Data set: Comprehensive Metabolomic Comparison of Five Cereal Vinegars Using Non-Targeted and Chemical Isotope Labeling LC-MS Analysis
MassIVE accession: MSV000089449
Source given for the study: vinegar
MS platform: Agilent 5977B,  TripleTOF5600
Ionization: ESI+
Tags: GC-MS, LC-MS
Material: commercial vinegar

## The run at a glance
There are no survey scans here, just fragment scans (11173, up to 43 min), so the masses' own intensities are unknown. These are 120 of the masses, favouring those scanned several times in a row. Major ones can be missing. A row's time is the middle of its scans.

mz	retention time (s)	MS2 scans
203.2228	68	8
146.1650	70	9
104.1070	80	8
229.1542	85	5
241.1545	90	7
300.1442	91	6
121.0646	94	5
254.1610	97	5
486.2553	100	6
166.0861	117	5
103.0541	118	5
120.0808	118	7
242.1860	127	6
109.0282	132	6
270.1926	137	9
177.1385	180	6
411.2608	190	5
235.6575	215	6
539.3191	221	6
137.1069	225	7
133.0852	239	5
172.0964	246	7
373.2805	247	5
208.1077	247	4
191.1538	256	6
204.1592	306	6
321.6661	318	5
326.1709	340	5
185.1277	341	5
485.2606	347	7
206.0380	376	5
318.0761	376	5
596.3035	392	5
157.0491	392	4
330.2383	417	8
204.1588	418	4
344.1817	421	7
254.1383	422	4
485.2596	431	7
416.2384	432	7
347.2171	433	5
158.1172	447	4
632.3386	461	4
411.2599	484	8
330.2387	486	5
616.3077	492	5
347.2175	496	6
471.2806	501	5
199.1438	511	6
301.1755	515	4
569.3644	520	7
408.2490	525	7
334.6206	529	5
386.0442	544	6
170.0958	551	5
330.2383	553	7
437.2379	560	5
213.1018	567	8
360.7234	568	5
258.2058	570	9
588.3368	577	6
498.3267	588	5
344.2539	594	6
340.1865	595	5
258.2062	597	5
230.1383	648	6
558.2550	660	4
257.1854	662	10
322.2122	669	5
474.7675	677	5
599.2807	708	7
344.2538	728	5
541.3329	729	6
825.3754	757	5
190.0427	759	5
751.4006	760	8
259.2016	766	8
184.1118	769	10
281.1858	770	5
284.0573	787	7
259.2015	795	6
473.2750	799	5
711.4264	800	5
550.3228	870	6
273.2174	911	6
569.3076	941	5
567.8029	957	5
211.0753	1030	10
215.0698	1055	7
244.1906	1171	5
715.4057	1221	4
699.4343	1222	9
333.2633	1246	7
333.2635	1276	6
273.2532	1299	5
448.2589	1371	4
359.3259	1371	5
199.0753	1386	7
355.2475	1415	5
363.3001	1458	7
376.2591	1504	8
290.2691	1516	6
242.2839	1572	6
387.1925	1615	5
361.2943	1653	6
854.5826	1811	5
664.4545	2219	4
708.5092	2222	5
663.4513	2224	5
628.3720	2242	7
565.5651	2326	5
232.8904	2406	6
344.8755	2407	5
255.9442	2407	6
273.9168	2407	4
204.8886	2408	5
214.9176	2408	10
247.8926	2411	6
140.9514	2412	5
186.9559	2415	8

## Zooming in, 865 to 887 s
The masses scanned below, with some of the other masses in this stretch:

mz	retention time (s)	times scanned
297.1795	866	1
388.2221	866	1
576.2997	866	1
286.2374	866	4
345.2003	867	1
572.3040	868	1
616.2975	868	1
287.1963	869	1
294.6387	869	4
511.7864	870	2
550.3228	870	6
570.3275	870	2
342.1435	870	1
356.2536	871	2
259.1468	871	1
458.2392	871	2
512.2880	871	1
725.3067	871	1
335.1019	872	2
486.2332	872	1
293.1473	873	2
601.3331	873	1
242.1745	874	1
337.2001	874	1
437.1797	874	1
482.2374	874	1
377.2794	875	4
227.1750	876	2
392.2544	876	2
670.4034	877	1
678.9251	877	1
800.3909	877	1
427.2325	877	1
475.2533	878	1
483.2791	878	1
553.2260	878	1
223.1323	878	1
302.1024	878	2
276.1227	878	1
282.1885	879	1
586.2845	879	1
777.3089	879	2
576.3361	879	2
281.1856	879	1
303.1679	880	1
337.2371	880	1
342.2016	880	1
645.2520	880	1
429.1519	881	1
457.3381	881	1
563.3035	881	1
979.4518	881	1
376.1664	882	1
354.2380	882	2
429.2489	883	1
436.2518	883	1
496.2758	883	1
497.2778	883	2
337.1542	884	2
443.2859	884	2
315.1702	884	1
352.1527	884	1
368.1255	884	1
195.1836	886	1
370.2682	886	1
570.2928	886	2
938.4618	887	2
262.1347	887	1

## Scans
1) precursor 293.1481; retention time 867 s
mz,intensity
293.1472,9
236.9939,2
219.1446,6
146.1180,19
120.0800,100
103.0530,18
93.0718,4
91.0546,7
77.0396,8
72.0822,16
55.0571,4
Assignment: Ion C13H22N2NaO4+, likely [M+Na]+ of C13H22N2O4; structure open. Another ion of the same compound would help confirm this. (p = 0.81).
Peak formulas, by exact mass:
  77.0396 C6H5+
  91.0546 C7H7+
  120.0800 C8H10N+
  146.1180 C7H16NO2+
  293.1472 C13H22N2NaO4+ precursor

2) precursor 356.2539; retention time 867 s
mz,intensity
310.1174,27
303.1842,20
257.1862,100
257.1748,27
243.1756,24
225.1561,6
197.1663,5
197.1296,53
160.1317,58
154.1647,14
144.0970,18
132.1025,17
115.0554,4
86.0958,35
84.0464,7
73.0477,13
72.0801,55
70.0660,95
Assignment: Best ion formula, uncertain: C18H34N3O4+. (p = 0.68).
Structure candidates for C18H33N3O4 [M+H]+, most likely first:
  CC(C)C(N)C(=O)NCC1CCC(C(=O)NC(C(=O)O)C(C)C)CC1, p=0.10
  other, p=0.90
Peak formulas, by exact mass:
  70.0660 C4H8N+
  72.0801 C4H10N+
  86.0958 C5H12N+
  115.0554 C9H7+
  132.1025 C6H14NO2+
  197.1296 C10H17N2O2+
  197.1663 C11H21N2O+
  243.1756 C17H23O+
  257.1748 C14H25O4+
  257.1862 C13H25N2O3+

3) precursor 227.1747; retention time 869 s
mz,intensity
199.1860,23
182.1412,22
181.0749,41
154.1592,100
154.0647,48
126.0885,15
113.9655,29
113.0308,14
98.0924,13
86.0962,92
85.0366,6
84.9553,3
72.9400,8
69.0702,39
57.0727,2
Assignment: Best ion formula, uncertain: C12H23N2O2+. (p = 0.84).
Structure candidates for C12H22N2O2 [M+H]+, most likely first:
  Cyclo(L-leucyl-leucyl), CC(C)CC1NC(=O)C(CC(C)C)NC1=O, p=0.14
  cyclo(L-isoleucyl-isoleucyl), CCC(C)C1NC(=O)C(C(C)CC)NC1=O, p=0.10
  Cyclo-(Leu-Ile), CCC(C)C1N=C(O)C(CC(C)C)N=C1O, p=0.10
  other, p=0.66
Peak formulas, by exact mass:
  69.0702 C5H9+
  86.0962 C5H12N+
  154.1592 C10H20N+

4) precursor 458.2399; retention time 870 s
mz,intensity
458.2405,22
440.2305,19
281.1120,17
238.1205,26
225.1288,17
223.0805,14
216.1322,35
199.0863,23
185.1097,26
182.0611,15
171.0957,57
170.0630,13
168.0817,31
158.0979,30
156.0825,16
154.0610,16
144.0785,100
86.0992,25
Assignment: Mass differences fit H2O to 440.2305.

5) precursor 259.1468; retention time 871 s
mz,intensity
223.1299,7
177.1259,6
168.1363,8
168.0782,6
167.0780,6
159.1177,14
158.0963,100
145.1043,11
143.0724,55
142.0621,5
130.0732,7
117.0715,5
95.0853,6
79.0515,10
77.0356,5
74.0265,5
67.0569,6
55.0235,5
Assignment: Low-mass fragments fit 159.1177 C12H15+, 95.0853 C7H11+. Ranked ion formulas (unconfirmed): C12H23N2O2S+, score 0.31.

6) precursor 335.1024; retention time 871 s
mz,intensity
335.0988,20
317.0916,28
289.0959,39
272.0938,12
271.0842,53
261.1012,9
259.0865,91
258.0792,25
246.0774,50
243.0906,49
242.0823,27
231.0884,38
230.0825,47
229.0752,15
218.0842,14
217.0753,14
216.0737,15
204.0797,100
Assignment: Ion C19H15N2O4+, likely [M+H]+ of C19H14N2O4; structure open. (p = 0.85).
Peak formulas, by exact mass:
  204.0797 C15H10N+
  217.0753 C15H9N2+
  218.0842 C15H10N2+•
  229.0752 C16H9N2+
  230.0825 C13H12NO3+
  242.0823 C14H12NO3+
  243.0906 C17H11N2+
  246.0774 C13H12NO4+
  258.0792 C17H10N2O+•
  259.0865 C17H11N2O+
  261.1012 C17H13N2O+
  271.0842 C15H13NO4+•
  289.0959 C18H13N2O2+
  317.0916 C19H13N2O3+

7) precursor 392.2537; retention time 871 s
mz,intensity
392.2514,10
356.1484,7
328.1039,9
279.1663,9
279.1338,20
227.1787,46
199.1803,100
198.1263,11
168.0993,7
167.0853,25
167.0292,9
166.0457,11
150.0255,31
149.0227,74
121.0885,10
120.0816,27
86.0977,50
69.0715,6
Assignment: Tentatively Leu-Leu-Phe, CC(C)CC(N)C(=O)NC(CC(C)C)C(=O)NC(Cc1ccccc1)C(=O)O or a related isomer (C21H33N3O4, [M+H]+). (p = 0.52). Class: Polypeptides.
Structure candidates for C21H33N3O4 [M+H]+, most likely first:
  Leu-Leu-Phe, CC(C)CC(N)C(=O)NC(CC(C)C)C(=O)NC(Cc1ccccc1)C(=O)O, p=0.23
  Leu-Ile-Phe, CCC(C)C(NC(=O)C(N)CC(C)C)C(=O)NC(Cc1ccccc1)C(=O)O, p=0.10
  Ile-Leu-Phe, CCC(C)C(N)C(=O)NC(CC(C)C)C(=O)NC(Cc1ccccc1)C(=O)O, p=0.06
  Ile-Ile-Phe, CCC(C)C(N)C(=O)NC(C(=O)NC(Cc1ccccc1)C(=O)O)C(C)CC, p=0.06
  other, p=0.55
Peak formulas, by exact mass:
  120.0816 C8H10N+
  149.0227 C8H5O3+
  167.0853 C13H11+
  168.0993 C4H14N3O4+
  199.1803 C11H23N2O+
  227.1787 C17H23+
  279.1338 C14H19N2O4+
  392.2514 C21H34N3O4+ precursor

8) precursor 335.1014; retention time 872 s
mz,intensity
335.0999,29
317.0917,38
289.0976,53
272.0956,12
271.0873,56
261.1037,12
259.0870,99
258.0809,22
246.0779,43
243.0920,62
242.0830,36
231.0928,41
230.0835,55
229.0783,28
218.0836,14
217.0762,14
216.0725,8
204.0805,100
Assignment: Ion C19H15N2O4+, likely [M+H]+ of C19H14N2O4; structure open. (p = 0.85).
Peak formulas, by exact mass:
  204.0805 C15H10N+
  217.0762 C15H9N2+
  218.0836 C15H10N2+•
  230.0835 C16H10N2+•
  231.0928 C16H11N2+
  242.0830 C14H12NO3+
  243.0920 C17H11N2+
  246.0779 C13H12NO4+
  258.0809 C17H10N2O+•
  259.0870 C17H11N2O+
  261.1037 C17H13N2O+
  271.0873 C18H11N2O+
  272.0956 C18H12N2O+•
  289.0976 C18H13N2O2+
  317.0917 C19H13N2O3+
  335.0999 C19H15N2O4+ precursor

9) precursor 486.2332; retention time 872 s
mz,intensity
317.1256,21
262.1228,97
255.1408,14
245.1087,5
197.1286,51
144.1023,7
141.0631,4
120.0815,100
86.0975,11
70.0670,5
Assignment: Low-mass fragments fit 120.0815 C8H10N+, 86.0975 C5H12N+.

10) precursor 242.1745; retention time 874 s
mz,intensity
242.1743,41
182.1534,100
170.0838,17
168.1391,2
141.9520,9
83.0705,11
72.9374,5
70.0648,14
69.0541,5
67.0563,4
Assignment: Mass differences fit C2H4O2 to 182.1534. Low-mass fragments fit 70.0648 C4H8N+. Ranked ion formulas (unconfirmed): C13H24NO3+, score 0.48.

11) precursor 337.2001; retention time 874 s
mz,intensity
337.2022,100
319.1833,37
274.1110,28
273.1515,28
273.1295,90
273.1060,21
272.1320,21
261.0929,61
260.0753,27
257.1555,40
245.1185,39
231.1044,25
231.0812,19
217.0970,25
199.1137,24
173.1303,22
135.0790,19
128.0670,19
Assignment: Best ion formula, uncertain: C19H29O5+. This spectrum alone may not be enough to confirm it. Some main peaks are unassigned, so the spectrum may be mixed.

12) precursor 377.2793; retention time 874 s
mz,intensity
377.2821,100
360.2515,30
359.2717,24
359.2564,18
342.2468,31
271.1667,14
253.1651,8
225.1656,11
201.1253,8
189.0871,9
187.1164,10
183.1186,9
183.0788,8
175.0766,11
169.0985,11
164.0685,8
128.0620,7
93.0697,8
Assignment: Best ion formula, uncertain: C22H37N2O3+. A better scan would help confirm this.

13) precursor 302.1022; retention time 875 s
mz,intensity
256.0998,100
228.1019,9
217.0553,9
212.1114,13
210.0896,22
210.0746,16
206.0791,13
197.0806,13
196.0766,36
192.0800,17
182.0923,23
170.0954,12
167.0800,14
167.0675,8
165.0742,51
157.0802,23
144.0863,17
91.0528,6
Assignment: Best ion formula, uncertain: C16H16NO5+. A better scan would help confirm this.

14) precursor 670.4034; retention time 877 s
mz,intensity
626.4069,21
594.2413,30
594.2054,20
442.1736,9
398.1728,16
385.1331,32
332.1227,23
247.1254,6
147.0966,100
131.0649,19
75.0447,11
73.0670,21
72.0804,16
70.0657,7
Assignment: Low-mass fragments fit 75.0447 C3H7O2+, 72.0804 C4H10N+, 70.0657 C4H8N+.

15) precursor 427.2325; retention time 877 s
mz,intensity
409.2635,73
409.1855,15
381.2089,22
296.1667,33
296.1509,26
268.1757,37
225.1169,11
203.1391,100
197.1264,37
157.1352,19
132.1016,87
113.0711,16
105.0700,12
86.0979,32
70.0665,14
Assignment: Low-mass fragments fit 113.0711 C5H9N2O+, 105.0700 C8H9+.

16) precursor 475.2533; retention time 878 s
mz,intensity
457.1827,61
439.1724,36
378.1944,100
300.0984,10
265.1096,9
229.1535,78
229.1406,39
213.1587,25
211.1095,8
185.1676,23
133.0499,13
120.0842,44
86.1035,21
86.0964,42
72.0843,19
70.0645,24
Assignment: Best ion formula, uncertain: C22H36N4NaO6+. Another ion of the same compound would help confirm this. (p = 0.89).
Peak formulas, by exact mass:
  70.0645 C4H8N+
  86.0964 C5H12N+
  229.1406 C10H22NaO4+
  378.1944 C20H28NO6+

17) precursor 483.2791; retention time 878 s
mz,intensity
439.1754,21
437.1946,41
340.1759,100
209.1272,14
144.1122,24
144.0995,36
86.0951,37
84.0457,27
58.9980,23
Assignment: Low-mass fragments fit 144.1122 C6H14N3O+, 84.0457 C4H6NO+.

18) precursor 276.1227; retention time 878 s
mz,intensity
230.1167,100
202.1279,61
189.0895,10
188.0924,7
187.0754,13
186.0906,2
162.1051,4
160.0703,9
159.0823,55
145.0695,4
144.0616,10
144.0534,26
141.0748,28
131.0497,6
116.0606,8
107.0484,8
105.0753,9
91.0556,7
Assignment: Ion C15H18NO4+, likely [M+H]+ of C15H17NO4; structure open. Some main peaks are unassigned, so the spectrum may be mixed.

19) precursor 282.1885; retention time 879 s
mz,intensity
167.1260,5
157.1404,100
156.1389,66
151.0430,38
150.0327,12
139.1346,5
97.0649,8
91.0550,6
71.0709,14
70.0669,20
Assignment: Best ion formula, uncertain: C15H25N2O3+. The selected precursor is its M+1 isotope peak.

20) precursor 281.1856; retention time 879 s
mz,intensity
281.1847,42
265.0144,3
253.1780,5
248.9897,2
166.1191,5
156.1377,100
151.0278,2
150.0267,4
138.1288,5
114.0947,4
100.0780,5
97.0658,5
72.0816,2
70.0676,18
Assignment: Ion C15H25N2O3+, likely [M+H]+ of C15H24N2O3; structure open. (p = 0.73). Class: Carboxylic acids and derivatives.
Peak formulas, by exact mass:
  97.0658 C6H9O+
  138.1288 C9H16N+
  156.1377 C9H18NO+
  281.1847 C15H25N2O3+ precursor

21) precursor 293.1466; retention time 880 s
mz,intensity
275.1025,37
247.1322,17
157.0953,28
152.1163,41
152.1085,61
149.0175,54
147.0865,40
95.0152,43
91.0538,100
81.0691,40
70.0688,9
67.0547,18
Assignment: Low-mass fragments fit 91.0538 C7H7+, 67.0547 C5H7+.

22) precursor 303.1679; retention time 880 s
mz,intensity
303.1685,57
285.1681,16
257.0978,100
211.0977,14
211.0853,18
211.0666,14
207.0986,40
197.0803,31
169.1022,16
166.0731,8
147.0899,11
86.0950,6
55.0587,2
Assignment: Appears at about the same time as scan 20, and together they fit one molecule, C15H24N2O3, as [M+H]+ there and [M+Na]+ here. So this ion is probably C15H24N2NaO3+.

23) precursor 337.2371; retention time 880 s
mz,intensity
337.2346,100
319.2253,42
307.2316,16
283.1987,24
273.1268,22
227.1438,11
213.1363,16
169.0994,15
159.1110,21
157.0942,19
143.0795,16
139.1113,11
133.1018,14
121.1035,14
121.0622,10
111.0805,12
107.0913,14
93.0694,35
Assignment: Low-mass fragments fit 133.1018 C10H13+, 93.0694 C7H9+.

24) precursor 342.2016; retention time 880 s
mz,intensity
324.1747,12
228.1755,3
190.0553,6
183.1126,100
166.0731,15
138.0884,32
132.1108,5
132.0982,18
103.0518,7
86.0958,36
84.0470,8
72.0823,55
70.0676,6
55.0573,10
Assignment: Best ion formula, uncertain: C16H28N3O5+. This spectrum alone may not be enough to confirm it. (p = 0.66).
Peak formulas, by exact mass:
  86.0958 C5H12N+
  138.0884 C3H12N3O3+
  166.0731 C8H10N2O2+•
  183.1126 C9H15N2O2+

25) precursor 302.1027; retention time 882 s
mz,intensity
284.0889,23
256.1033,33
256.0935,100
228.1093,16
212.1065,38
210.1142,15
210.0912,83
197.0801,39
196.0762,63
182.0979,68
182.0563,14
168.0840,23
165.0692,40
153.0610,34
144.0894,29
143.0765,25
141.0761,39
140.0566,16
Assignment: Ion C16H16NO5+, likely [M+H]+ of C16H15NO5; structure open.

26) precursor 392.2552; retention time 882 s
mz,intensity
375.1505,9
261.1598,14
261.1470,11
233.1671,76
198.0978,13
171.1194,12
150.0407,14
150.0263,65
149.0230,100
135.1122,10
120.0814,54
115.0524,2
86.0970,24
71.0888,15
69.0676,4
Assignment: Tentatively Leu-Leu-Phe, CC(C)CC(N)C(=O)NC(CC(C)C)C(=O)NC(Cc1ccccc1)C(=O)O or a related isomer (C21H33N3O4, [M+H]+). (p = 0.52). Class: Polypeptides. A better scan would help confirm this.
Structure candidates for C21H33N3O4 [M+H]+, most likely first:
  Leu-Leu-Phe, CC(C)CC(N)C(=O)NC(CC(C)C)C(=O)NC(Cc1ccccc1)C(=O)O, p=0.21
  Leu-Ile-Phe, CCC(C)C(NC(=O)C(N)CC(C)C)C(=O)NC(Cc1ccccc1)C(=O)O, p=0.09
  Ile-Leu-Phe, CCC(C)C(N)C(=O)NC(CC(C)C)C(=O)NC(Cc1ccccc1)C(=O)O, p=0.05
  Ile-Ile-Phe, CCC(C)C(N)C(=O)NC(C(=O)NC(Cc1ccccc1)C(=O)O)C(C)CC, p=0.05
  other, p=0.60
Peak formulas, by exact mass:
  86.0970 C5H12N+
  120.0814 C8H10N+
  135.1122 C5H15N2O2+
  149.0230 C8H5O3+
  261.1598 C15H21N2O2+

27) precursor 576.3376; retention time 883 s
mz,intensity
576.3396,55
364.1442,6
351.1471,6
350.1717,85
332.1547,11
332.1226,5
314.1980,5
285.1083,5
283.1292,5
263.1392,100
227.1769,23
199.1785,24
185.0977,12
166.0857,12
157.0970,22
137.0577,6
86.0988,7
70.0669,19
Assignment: Ion C29H46N5O7+, likely [M+H]+ of C29H45N5O7; structure open. (p = 0.97). Class: Polypeptides.
Peak formulas, by exact mass:
  157.0970 C7H13N2O2+
  166.0857 C9H12NO2+
  227.1769 C12H23N2O2+
  263.1392 C14H19N2O3+
  283.1292 C13H19N2O5+
  285.1083 C12H17N2O6+
  332.1547 C12H22N5O6+
  350.1717 C17H24N3O5+
  576.3396 C29H46N5O7+ precursor

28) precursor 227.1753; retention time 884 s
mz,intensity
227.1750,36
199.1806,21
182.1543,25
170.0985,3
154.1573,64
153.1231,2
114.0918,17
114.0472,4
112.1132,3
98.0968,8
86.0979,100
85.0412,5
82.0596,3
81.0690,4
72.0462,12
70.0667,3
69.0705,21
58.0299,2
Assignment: Mass differences fit CO to 199.1806, CH3NO to 182.1543. Low-mass fragments fit 98.0968 C6H12N+, 69.0705 C5H9+.

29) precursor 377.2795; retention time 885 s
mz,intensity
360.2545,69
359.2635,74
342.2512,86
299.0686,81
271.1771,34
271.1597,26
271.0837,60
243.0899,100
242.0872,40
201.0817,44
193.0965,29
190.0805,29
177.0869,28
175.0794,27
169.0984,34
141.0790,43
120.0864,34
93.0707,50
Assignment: Best ion formula, uncertain: C22H37N2O3+.

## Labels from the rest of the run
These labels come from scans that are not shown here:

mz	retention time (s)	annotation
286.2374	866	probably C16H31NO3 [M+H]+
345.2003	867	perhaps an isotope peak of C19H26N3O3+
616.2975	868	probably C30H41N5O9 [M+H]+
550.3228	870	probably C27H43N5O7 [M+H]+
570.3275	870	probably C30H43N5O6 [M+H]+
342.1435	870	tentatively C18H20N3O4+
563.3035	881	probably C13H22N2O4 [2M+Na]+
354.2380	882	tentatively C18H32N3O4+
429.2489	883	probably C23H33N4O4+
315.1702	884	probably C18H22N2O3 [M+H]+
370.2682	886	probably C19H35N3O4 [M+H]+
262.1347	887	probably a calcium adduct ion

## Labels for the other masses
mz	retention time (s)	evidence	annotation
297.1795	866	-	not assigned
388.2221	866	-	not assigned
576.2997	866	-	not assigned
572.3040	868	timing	probably [M+Na]+ of the molecule that gives 550.3228 (C27H43N5O7)
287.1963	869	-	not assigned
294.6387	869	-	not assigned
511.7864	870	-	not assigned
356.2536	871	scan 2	tentatively C18H34N3O4+
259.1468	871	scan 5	not assigned
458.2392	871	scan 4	not assigned
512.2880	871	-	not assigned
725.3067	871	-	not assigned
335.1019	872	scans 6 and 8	probably C19H14N2O4 [M+H]+
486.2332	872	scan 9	not assigned
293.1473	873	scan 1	probably C13H22N2O4 [M+Na]+
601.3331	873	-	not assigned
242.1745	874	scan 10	not assigned
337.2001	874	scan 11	tentatively C19H29O5+ (the spectrum may be mixed)
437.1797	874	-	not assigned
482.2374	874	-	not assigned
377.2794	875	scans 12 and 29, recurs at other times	tentatively C22H37N2O3+ (perhaps background, or a peak's tail)
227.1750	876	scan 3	tentatively C12H23N2O2+
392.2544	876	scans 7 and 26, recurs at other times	tentatively Leu-Leu-Phe or an isomer, C21H33N3O4 [M+H]+ (perhaps background, or a peak's tail)
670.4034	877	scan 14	not assigned
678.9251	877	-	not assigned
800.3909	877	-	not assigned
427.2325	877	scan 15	not assigned
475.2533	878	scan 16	tentatively C22H36N4NaO6+
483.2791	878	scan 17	not assigned
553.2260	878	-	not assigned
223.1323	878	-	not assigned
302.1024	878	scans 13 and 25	probably C16H15NO5 [M+H]+
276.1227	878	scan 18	probably C15H17NO4 [M+H]+ (the spectrum may be mixed)
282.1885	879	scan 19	perhaps an isotope peak of C15H25N2O3+
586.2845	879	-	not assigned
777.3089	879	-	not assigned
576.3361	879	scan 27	probably C29H45N5O7 [M+H]+
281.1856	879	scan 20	probably C15H24N2O3 [M+H]+
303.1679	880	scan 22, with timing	probably [M+Na]+ of the molecule that gives 281.1856 (C15H24N2O3)
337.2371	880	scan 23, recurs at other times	not assigned (perhaps background, or a peak's tail)
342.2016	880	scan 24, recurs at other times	tentatively C16H28N3O5+ (perhaps background, or a peak's tail)
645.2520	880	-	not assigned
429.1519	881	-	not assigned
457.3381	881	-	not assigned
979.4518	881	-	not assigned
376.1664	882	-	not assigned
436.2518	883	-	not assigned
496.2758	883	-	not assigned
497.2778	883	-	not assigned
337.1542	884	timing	probably [M+Na]+ of the molecule that gives 315.1702 (C18H22N2O3)
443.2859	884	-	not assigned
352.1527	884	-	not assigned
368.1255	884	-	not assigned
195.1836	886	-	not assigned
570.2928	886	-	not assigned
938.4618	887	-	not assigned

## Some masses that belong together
- At 870 s, 2 masses probably come from one molecule, C27H43N5O7: 550.3228 [M+H]+ and 572.3040 [M+Na]+.
- At 879 s, 2 masses probably come from one molecule, C15H24N2O3: 281.1856 [M+H]+ and 303.1679 [M+Na]+.
- At 884 s, 2 masses probably come from one molecule, C18H22N2O3: 315.1702 [M+H]+ and 337.1542 [M+Na]+.